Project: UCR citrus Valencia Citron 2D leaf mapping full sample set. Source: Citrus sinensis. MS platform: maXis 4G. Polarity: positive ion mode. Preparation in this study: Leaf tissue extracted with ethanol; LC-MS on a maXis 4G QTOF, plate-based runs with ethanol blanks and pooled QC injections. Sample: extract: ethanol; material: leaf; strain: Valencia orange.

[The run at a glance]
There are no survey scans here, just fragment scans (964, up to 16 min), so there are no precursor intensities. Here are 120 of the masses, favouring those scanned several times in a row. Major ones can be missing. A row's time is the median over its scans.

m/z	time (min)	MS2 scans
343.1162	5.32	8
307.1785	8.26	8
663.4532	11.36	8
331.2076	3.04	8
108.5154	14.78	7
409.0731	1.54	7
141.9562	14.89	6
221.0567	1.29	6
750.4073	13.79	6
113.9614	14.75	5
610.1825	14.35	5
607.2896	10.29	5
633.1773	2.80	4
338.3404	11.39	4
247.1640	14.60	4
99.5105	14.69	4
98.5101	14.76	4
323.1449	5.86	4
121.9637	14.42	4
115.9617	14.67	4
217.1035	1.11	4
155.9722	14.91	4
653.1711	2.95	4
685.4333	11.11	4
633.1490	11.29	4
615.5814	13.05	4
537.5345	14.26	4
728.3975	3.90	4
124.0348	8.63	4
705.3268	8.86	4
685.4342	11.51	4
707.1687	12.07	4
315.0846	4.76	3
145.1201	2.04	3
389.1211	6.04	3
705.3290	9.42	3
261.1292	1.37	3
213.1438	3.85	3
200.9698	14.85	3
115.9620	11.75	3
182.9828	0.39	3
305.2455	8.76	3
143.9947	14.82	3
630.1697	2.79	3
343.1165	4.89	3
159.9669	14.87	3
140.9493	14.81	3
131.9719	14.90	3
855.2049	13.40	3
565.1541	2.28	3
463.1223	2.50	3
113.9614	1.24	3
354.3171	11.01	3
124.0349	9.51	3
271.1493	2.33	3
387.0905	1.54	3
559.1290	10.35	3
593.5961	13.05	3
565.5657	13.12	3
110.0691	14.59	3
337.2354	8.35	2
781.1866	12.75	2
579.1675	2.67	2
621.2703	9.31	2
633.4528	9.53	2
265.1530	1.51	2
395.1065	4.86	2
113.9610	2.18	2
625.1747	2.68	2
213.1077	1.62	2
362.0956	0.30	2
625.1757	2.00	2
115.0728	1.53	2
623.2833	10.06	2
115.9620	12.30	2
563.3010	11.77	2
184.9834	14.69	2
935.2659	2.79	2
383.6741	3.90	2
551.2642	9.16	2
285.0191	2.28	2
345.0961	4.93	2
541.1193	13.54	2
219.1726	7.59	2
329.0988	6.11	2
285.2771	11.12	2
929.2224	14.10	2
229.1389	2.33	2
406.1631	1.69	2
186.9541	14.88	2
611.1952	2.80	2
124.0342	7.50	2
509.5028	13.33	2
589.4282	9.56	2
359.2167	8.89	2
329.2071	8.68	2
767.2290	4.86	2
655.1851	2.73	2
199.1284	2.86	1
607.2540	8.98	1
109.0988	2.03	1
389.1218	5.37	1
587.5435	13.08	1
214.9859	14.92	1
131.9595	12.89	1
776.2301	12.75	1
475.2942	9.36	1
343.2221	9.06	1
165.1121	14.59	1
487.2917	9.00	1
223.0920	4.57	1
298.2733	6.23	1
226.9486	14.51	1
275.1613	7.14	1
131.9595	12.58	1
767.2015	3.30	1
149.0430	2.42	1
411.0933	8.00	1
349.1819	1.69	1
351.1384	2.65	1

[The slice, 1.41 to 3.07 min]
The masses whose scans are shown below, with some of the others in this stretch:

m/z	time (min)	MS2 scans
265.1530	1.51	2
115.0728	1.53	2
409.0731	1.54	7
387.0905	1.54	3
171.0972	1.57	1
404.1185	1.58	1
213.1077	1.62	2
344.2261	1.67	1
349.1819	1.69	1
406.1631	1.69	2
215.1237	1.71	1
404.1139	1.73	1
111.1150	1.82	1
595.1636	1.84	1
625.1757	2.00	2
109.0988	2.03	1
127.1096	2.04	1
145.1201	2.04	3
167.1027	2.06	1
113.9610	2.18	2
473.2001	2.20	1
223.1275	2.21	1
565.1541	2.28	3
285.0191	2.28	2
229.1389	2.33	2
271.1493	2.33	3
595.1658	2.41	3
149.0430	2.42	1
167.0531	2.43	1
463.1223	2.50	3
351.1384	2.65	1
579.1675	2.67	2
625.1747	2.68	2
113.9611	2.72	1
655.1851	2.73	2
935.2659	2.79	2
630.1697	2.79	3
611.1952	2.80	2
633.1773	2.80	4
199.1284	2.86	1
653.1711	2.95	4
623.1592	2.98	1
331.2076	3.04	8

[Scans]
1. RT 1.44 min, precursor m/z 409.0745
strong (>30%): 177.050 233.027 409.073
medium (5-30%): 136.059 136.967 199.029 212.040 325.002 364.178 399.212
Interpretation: Composition C16H18NaO11+; not identified further. This scan alone may not settle the call.

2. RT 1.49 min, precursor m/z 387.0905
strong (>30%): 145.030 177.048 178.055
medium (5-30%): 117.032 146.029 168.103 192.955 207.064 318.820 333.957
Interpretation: Ion formula probably C16H19O11+. This ion alone may not settle the call. Some main peaks are unassigned, so the spectrum may be mixed.

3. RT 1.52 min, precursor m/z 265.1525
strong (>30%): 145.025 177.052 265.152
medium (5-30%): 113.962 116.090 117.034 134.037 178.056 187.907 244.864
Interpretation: Composition C14H21N2O3+; not identified further. This scan alone may not settle the call. Some main peaks are unassigned, so the spectrum may be mixed.

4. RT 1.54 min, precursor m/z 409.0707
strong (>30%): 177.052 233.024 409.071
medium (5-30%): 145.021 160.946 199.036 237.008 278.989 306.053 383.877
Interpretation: Likely O-Feruloylgalactaric acid, COc1cc(C=CC(=O)OC(C(=O)O)C(O)C(O)C(O)C(=O)O)ccc1O (C16H18O11, [M+Na]+). Likely class: Organooxygen compounds. This scan alone may not settle the call.
Ranked candidates for C16H18O11 [M+Na]+:
  O-Feruloylgalactaric acid, COc1cc(C=CC(=O)OC(C(=O)O)C(O)C(O)C(O)C(=O)O)ccc1O (80%)
  not listed (20%)
Annotated peaks:
  409.071 C16H18NaO11+ (precursor)
  199.036 C10H8NaO3+
  177.052 C8H10NaO3+

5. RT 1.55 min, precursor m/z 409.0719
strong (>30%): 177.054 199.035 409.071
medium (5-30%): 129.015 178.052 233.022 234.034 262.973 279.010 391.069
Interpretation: Likely O-Feruloylgalactaric acid, COc1cc(C=CC(=O)OC(C(=O)O)C(O)C(O)C(O)C(=O)O)ccc1O (C16H18O11, [M+Na]+). Likely class: Organooxygen compounds. This scan alone may not settle the call.
Ranked candidates for C16H18O11 [M+Na]+:
  O-Feruloylgalactaric acid, COc1cc(C=CC(=O)OC(C(=O)O)C(O)C(O)C(O)C(=O)O)ccc1O (80%)
  not listed (20%)
Annotated peaks:
  409.071 C16H18NaO11+ (precursor)
  279.010 C10H8NaO8+ (loss of C6H10O3)
  199.035 C10H8NaO3+
  177.054 C10H9O3+ feruloyl acylium
  129.015 C3H6NaO4+

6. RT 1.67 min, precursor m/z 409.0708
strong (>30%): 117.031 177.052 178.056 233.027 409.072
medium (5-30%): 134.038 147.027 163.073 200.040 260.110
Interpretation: Likely O-Feruloylgalactaric acid, COc1cc(C=CC(=O)OC(C(=O)O)C(O)C(O)C(O)C(=O)O)ccc1O (C16H18O11, [M+Na]+). Likely class: Organooxygen compounds. This scan alone may not settle the call.
Ranked candidates for C16H18O11 [M+Na]+:
  O-Feruloylgalactaric acid, COc1cc(C=CC(=O)OC(C(=O)O)C(O)C(O)C(O)C(=O)O)ccc1O (79%)
  not listed (21%)
Annotated peaks:
  409.072 C16H18NaO11+ (precursor)
  177.052 C8H10NaO3+
  163.073 C8H12NaO2+
  147.027 C3H8NaO5+
  117.031 C6H6NaO+

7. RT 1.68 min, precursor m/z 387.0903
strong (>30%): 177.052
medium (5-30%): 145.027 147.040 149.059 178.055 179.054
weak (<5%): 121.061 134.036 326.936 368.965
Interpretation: Appears at about the same time as scan 4, and together they fit one molecule, C16H18O11, as [M+Na]+ there and [M+H]+ here. The ion is then C16H19O11+.

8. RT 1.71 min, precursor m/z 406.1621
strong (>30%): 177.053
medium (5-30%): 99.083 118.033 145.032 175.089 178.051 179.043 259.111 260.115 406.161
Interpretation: Ion formula probably C24H24NO5+. This scan alone may not settle the call.
Annotated peaks:
  406.161 C24H24NO5+ (precursor)
  259.111 C19H15O+ (loss of C5H9NO4)
  177.053 C10H9O3+

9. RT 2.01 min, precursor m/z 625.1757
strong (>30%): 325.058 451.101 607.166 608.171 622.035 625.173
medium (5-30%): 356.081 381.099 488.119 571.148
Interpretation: Composition C28H33O16+; not identified further.

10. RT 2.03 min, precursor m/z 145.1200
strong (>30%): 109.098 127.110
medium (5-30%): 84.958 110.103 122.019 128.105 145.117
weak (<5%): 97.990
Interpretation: Losses from the precursor: H2O to 127.110, 2 H2O to 109.098.

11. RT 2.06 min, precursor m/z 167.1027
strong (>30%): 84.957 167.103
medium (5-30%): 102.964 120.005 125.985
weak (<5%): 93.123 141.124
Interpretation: Ion formula probably C8H16NaO2+. This scan alone may not settle the call.

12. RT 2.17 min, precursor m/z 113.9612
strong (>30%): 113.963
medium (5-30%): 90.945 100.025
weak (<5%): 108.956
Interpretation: Reads as inorganic or metal-containing ion.

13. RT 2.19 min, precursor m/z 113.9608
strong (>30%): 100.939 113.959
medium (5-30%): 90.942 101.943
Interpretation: Reads as inorganic or metal-containing ion.

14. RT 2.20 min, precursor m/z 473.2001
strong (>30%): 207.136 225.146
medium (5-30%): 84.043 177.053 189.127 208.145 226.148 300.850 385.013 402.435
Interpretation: Ion formula probably C22H33O11+. Some main peaks are unassigned, so the spectrum may be mixed.

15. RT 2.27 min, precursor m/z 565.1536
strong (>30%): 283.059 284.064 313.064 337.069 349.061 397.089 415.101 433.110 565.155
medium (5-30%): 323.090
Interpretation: Likely formula C26H28O14 ([M+H]+, ion C26H29O14+).
Ranked candidates for C26H28O14 [M+H]+:
  Isovitexin 2''-O-arabinoside, O=c1cc(-c2ccc(O)cc2)oc2cc(O)c(C3OC(CO)C(O)C(O)C3OC3OCC(O)C(O)C3O)c(O)c12 (10%)
  O=c1cc(-c2ccc(O)cc2)oc2c(C3OC(CO)C(O)C(O)C3OC3OCC(O)C(O)C3O)c(O)cc(O)c12 (6%)
  O=c1cc(-c2ccc(O)cc2)oc2c(C3OC(CO)C(O)C(O)C3OC3OC(CO)C(O)C3O)c(O)cc(O)c12 (4%)
  not listed (80%)
Annotated peaks:
  565.155 C26H29O14+ (precursor)
  433.110 C21H21O10+ (loss of C5H8O4)
  415.101 C21H19O9+ (loss of C5H10O5)
  397.089 C21H17O8+ (loss of C5H12O6)
  349.061 C9H17O14+
  337.069 C19H13O6+
  323.090 C19H15O5+
  283.059 C16H11O5+

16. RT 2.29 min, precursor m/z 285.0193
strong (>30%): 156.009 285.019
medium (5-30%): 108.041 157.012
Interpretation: Tentatively Sulfaclozine, Nc1ccc(S(=O)(=O)Nc2cncc(Cl)n2)cc1 (C10H9ClN4O2S, [M+H]+). Likely class: Benzene and substituted derivatives. This scan alone may not settle the call.
Ranked candidates for C10H9ClN4O2S [M+H]+:
  Sulfaclozine, Nc1ccc(S(=O)(=O)Nc2cncc(Cl)n2)cc1 (52%)
  Sulfachloropyridazine, Nc1ccc(S(=O)(=O)Nc2ccc(Cl)nn2)cc1 (33%)
  not listed (15%)

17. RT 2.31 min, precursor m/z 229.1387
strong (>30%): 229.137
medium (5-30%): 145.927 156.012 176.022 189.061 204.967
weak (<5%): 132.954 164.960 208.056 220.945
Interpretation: No annotation.

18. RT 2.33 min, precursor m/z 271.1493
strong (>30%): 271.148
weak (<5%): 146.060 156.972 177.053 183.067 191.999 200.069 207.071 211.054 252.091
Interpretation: Ion formula probably C12H24NaO5+. This ion alone may not settle the call.

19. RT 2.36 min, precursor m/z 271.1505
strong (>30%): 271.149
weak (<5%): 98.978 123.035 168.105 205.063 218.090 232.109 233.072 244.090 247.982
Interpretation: Ion formula probably C12H24NaO5+. This ion alone may not settle the call.

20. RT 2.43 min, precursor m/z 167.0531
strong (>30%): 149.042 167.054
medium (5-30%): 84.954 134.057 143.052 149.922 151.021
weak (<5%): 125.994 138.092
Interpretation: Reads as siloxane background ion. This scan alone may not settle the call.

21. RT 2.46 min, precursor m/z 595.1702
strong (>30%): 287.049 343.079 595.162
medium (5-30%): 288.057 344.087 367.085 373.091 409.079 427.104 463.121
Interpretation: Composition C27H31O15+; not identified further. This scan alone may not settle the call.
Annotated peaks:
  595.162 C27H31O15+ (precursor)
  463.121 C22H23O11+ (loss of C5H8O4)
  409.079 C18H17O11+ (loss of C9H14O4)
  373.091 C19H17O8+
  367.085 C13H19O12+
  343.079 C18H15O7+

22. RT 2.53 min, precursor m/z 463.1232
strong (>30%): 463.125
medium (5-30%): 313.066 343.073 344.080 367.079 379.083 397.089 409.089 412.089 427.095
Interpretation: Composition C22H23O11+; not identified further.

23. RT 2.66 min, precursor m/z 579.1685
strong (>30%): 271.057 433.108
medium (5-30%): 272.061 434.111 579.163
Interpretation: Tentatively Isorhoifolin, CC1OC(OCC2OC(Oc3cc(O)c4c(=O)cc(-c5ccc(O)cc5)oc4c3)C(O)C(O)C2O)C(O)C(O)C1O or a related isomer (C27H30O14, [M+H]+).
Annotated peaks:
  579.163 C27H31O14+ (precursor)
  433.108 C21H21O10+ (loss of C6H10O4)
  271.057 C15H11O5+

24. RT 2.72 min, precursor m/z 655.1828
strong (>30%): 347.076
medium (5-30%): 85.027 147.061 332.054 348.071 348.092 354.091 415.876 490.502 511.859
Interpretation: Ion formula probably C29H35O17+. Likely class: Flavonoids.
Annotated peaks:
  347.076 C17H15O8+
  85.027 C4H5O2+

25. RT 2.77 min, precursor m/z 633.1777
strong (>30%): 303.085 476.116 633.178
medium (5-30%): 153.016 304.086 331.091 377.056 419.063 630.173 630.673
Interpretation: Likely COc1cc(C2CC(=O)c3c(O)cc(OC4OC(CO)C(O)C(O)C4OC4OC(C)C(O)C(O)C4O)cc3O2)ccc1O or a close isomer (C28H34O15, [M+Na]+).
Annotated peaks:
  633.178 C28H34NaO15+ (precursor)
  419.063 C19H15O11+
  331.091 C19H16NaO4+
  153.016 C5H6NaO4+

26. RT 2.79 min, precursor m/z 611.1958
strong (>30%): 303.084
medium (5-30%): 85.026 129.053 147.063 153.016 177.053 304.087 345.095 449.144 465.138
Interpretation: Appears at about the same time as scan 25, and together they fit one molecule, C28H34O15, as [M+Na]+ there and [M+H]+ here. Going by this scan only: Neutral formula C28H34O15 ([M+H]+); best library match Hesperidin, SMILES COc1ccc(C2CC(=O)c3c(O)cc(OC4OC(COC5OC(C)C(O)C(O)C5O)C(O)C(O)C4O)cc3O2)cc1O. Ambiguous: Neohesperidin (COc1ccc(C2CC(=O)c3c(O)cc(OC4OC(CO)C(O)C(O)C4OC4OC(C)C(O)C(O)C4O)cc3O2)cc1O) fits too. Compound class: Flavonoids.
Annotated peaks:
  465.138 C22H25O11+ (loss of C6H10O4)
  449.144 C22H25O10+ (loss of C6H10O5)
  345.095 C18H17O7+
  303.084 C16H15O6+
  177.053 C10H9O3+
  153.016 C7H5O4+

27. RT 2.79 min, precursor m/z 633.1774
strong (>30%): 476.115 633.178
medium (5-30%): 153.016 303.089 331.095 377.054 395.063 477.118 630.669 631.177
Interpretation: Ion formula probably C28H34NaO15+.
Ranked candidates for C28H34O15 [M+Na]+:
  Hesperidin, COc1ccc(C2CC(=O)c3c(O)cc(OC4OC(COC5OC(C)C(O)C(O)C5O)C(O)C(O)C4O)cc3O2)cc1O (7%)
  COc1ccc(C2CC(=O)c3c(O)ccc(OC4OC(COC5OC(C)C(O)C(O)C5O)C(O)C(O)C4O)c3O2)cc1O (3%)
  not listed (90%)
Annotated peaks:
  633.178 C28H34NaO15+ (precursor)
  395.063 C17H15O11+
  303.089 C9H19O11+

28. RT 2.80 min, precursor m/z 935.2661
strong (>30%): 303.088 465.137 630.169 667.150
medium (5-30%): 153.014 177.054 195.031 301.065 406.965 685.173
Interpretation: Ion formula probably C39H51O26+.
Ranked candidates for C39H50O26 [M+H]+:
  CC1OC(OCC2OC(Oc3c(-c4ccc(O)c(O)c4)oc4cc(O)cc(O)c4c3=O)C(OC3OC(CO)C(O)C(O)C3OC3OC(CO)C(O)C(O)C3O)C(O)C2O)C(O)C(O)C1O (5%)
  Quercetin 3-sophorotrioside 7-rhamnoside, CC1OC(Oc2cc(O)c3c(=O)c(OC4OC(CO)C(O)C(O)C4OC4OC(CO)C(O)C(O)C4OC4OC(CO)C(O)C(O)C4O)c(-c4ccc(O)c(O)c4)oc3c2)C(O)C(O)C1O (4%)
  CC1OC(OCC2OC(OC3C(OC4C(Oc5c(-c6ccc(O)c(O)c6)oc6cc(O)cc(O)c6c5=O)OC(CO)C(O)C4O)OC(CO)C(O)C3O)C(O)C(O)C2O)C(O)C(O)C1O (4%)
  CC1OC(OCC2OC(Oc3c(-c4ccc(O)c(O)c4)oc4cc(OC5OC(CO)C(O)C(O)C5OC5OC(CO)C(O)C(O)C5O)cc(O)c4c3=O)C(O)C(O)C2O)C(O)C(O)C1O (4%)
  not listed (83%)
Annotated peaks:
  465.137 C22H25O11+
  303.088 C16H15O6+
  177.054 C10H9O3+

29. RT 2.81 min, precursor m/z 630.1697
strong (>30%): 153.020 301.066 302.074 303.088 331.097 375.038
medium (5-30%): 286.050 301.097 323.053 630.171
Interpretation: Ranked ion formulas (unconfirmed): C26H32NO17+, score 0.14.

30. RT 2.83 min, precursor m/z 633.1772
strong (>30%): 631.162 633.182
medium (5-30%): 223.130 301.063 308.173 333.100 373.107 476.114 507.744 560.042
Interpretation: Composition C28H34NaO15+; not identified further. This scan alone may not settle the call.

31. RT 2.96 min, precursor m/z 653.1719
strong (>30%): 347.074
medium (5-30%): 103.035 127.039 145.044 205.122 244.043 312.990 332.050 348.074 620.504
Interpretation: Likely formula C29H32O17 ([M+H]+, ion C29H33O17+). Likely class: Flavonoids.
Annotated peaks:
  347.074 C17H15O8+
  205.122 C13H17O2+
  127.039 C6H7O3+

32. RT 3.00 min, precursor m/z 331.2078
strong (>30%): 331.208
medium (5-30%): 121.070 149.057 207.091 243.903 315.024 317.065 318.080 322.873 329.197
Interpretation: Ion formula probably C15H32NaO6+. This ion alone may not settle the call.

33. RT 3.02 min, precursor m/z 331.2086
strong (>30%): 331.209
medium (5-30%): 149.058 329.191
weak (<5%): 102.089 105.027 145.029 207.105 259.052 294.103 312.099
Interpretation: Composition C15H32NaO6+; not identified further. This ion alone may not settle the call.

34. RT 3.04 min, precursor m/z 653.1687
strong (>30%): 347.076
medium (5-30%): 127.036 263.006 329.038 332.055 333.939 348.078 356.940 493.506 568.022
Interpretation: Ion formula probably C29H33O17+.
Annotated peaks:
  347.076 C17H15O8+

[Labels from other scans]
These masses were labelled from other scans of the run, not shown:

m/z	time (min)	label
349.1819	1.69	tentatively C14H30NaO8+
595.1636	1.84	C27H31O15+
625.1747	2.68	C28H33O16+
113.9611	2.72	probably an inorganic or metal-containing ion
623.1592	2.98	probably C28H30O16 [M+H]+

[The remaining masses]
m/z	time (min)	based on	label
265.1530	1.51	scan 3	probably C14H21N2O3+ (the spectrum may be mixed)
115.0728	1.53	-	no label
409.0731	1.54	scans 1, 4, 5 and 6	likely O-Feruloylgalactaric acid, C16H18O11 [M+Na]+
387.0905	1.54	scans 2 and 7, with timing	probably [M+H]+ of the molecule that gives 409.0731 (likely O-Feruloylgalactaric acid)
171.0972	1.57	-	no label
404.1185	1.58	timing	probably [M+NH4]+ of the molecule that gives 409.0731 (likely O-Feruloylgalactaric acid)
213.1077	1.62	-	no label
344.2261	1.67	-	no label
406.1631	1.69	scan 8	tentatively C24H24NO5+
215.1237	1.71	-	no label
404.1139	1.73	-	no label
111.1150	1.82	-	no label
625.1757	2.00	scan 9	probably C28H33O16+
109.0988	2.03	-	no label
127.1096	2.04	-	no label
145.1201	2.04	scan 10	no label
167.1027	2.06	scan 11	tentatively C8H16NaO2+
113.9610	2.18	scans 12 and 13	probably an inorganic or metal-containing ion
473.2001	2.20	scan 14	tentatively C22H33O11+ (the spectrum may be mixed)
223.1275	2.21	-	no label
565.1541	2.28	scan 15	probably C26H28O14 [M+H]+
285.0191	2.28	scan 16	tentatively Sulfaclozine, C10H9ClN4O2S [M+H]+, often an added standard
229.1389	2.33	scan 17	no label
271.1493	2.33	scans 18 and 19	tentatively C12H24NaO5+
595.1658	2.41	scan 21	probably C27H31O15+
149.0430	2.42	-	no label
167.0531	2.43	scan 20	probably a siloxane background ion
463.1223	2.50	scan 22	probably C22H23O11+
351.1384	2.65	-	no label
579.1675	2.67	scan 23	tentatively Isorhoifolin or an isomer, C27H30O14 [M+H]+
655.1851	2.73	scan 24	tentatively C29H35O17+
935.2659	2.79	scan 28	tentatively C39H51O26+
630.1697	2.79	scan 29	no label
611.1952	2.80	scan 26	putatively Hesperidin or an isomer, C28H34O15 [M+H]+
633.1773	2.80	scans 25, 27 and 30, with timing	likely COc1cc(C2CC(=O)c3c(O)cc(OC4OC(CO)C(O)C(O)C4OC4OC(C)C(O)C(O)C4O)cc3O2)ccc1O or an isomer, C28H34O15 [M+Na]+, though it may just be [M+Na]+ of the molecule that gives 611.1952 (putatively Hesperidin or an isomer)
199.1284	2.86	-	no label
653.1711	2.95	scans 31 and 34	probably C29H32O17 [M+H]+
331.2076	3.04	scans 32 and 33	tentatively C15H32NaO6+

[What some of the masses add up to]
- At 1.54 min, 3 masses probably come from one molecule, likely O-Feruloylgalactaric acid (C16H18O11): 409.0731 [M+Na]+, 387.0905 [M+H]+ and 404.1185 [M+NH4]+.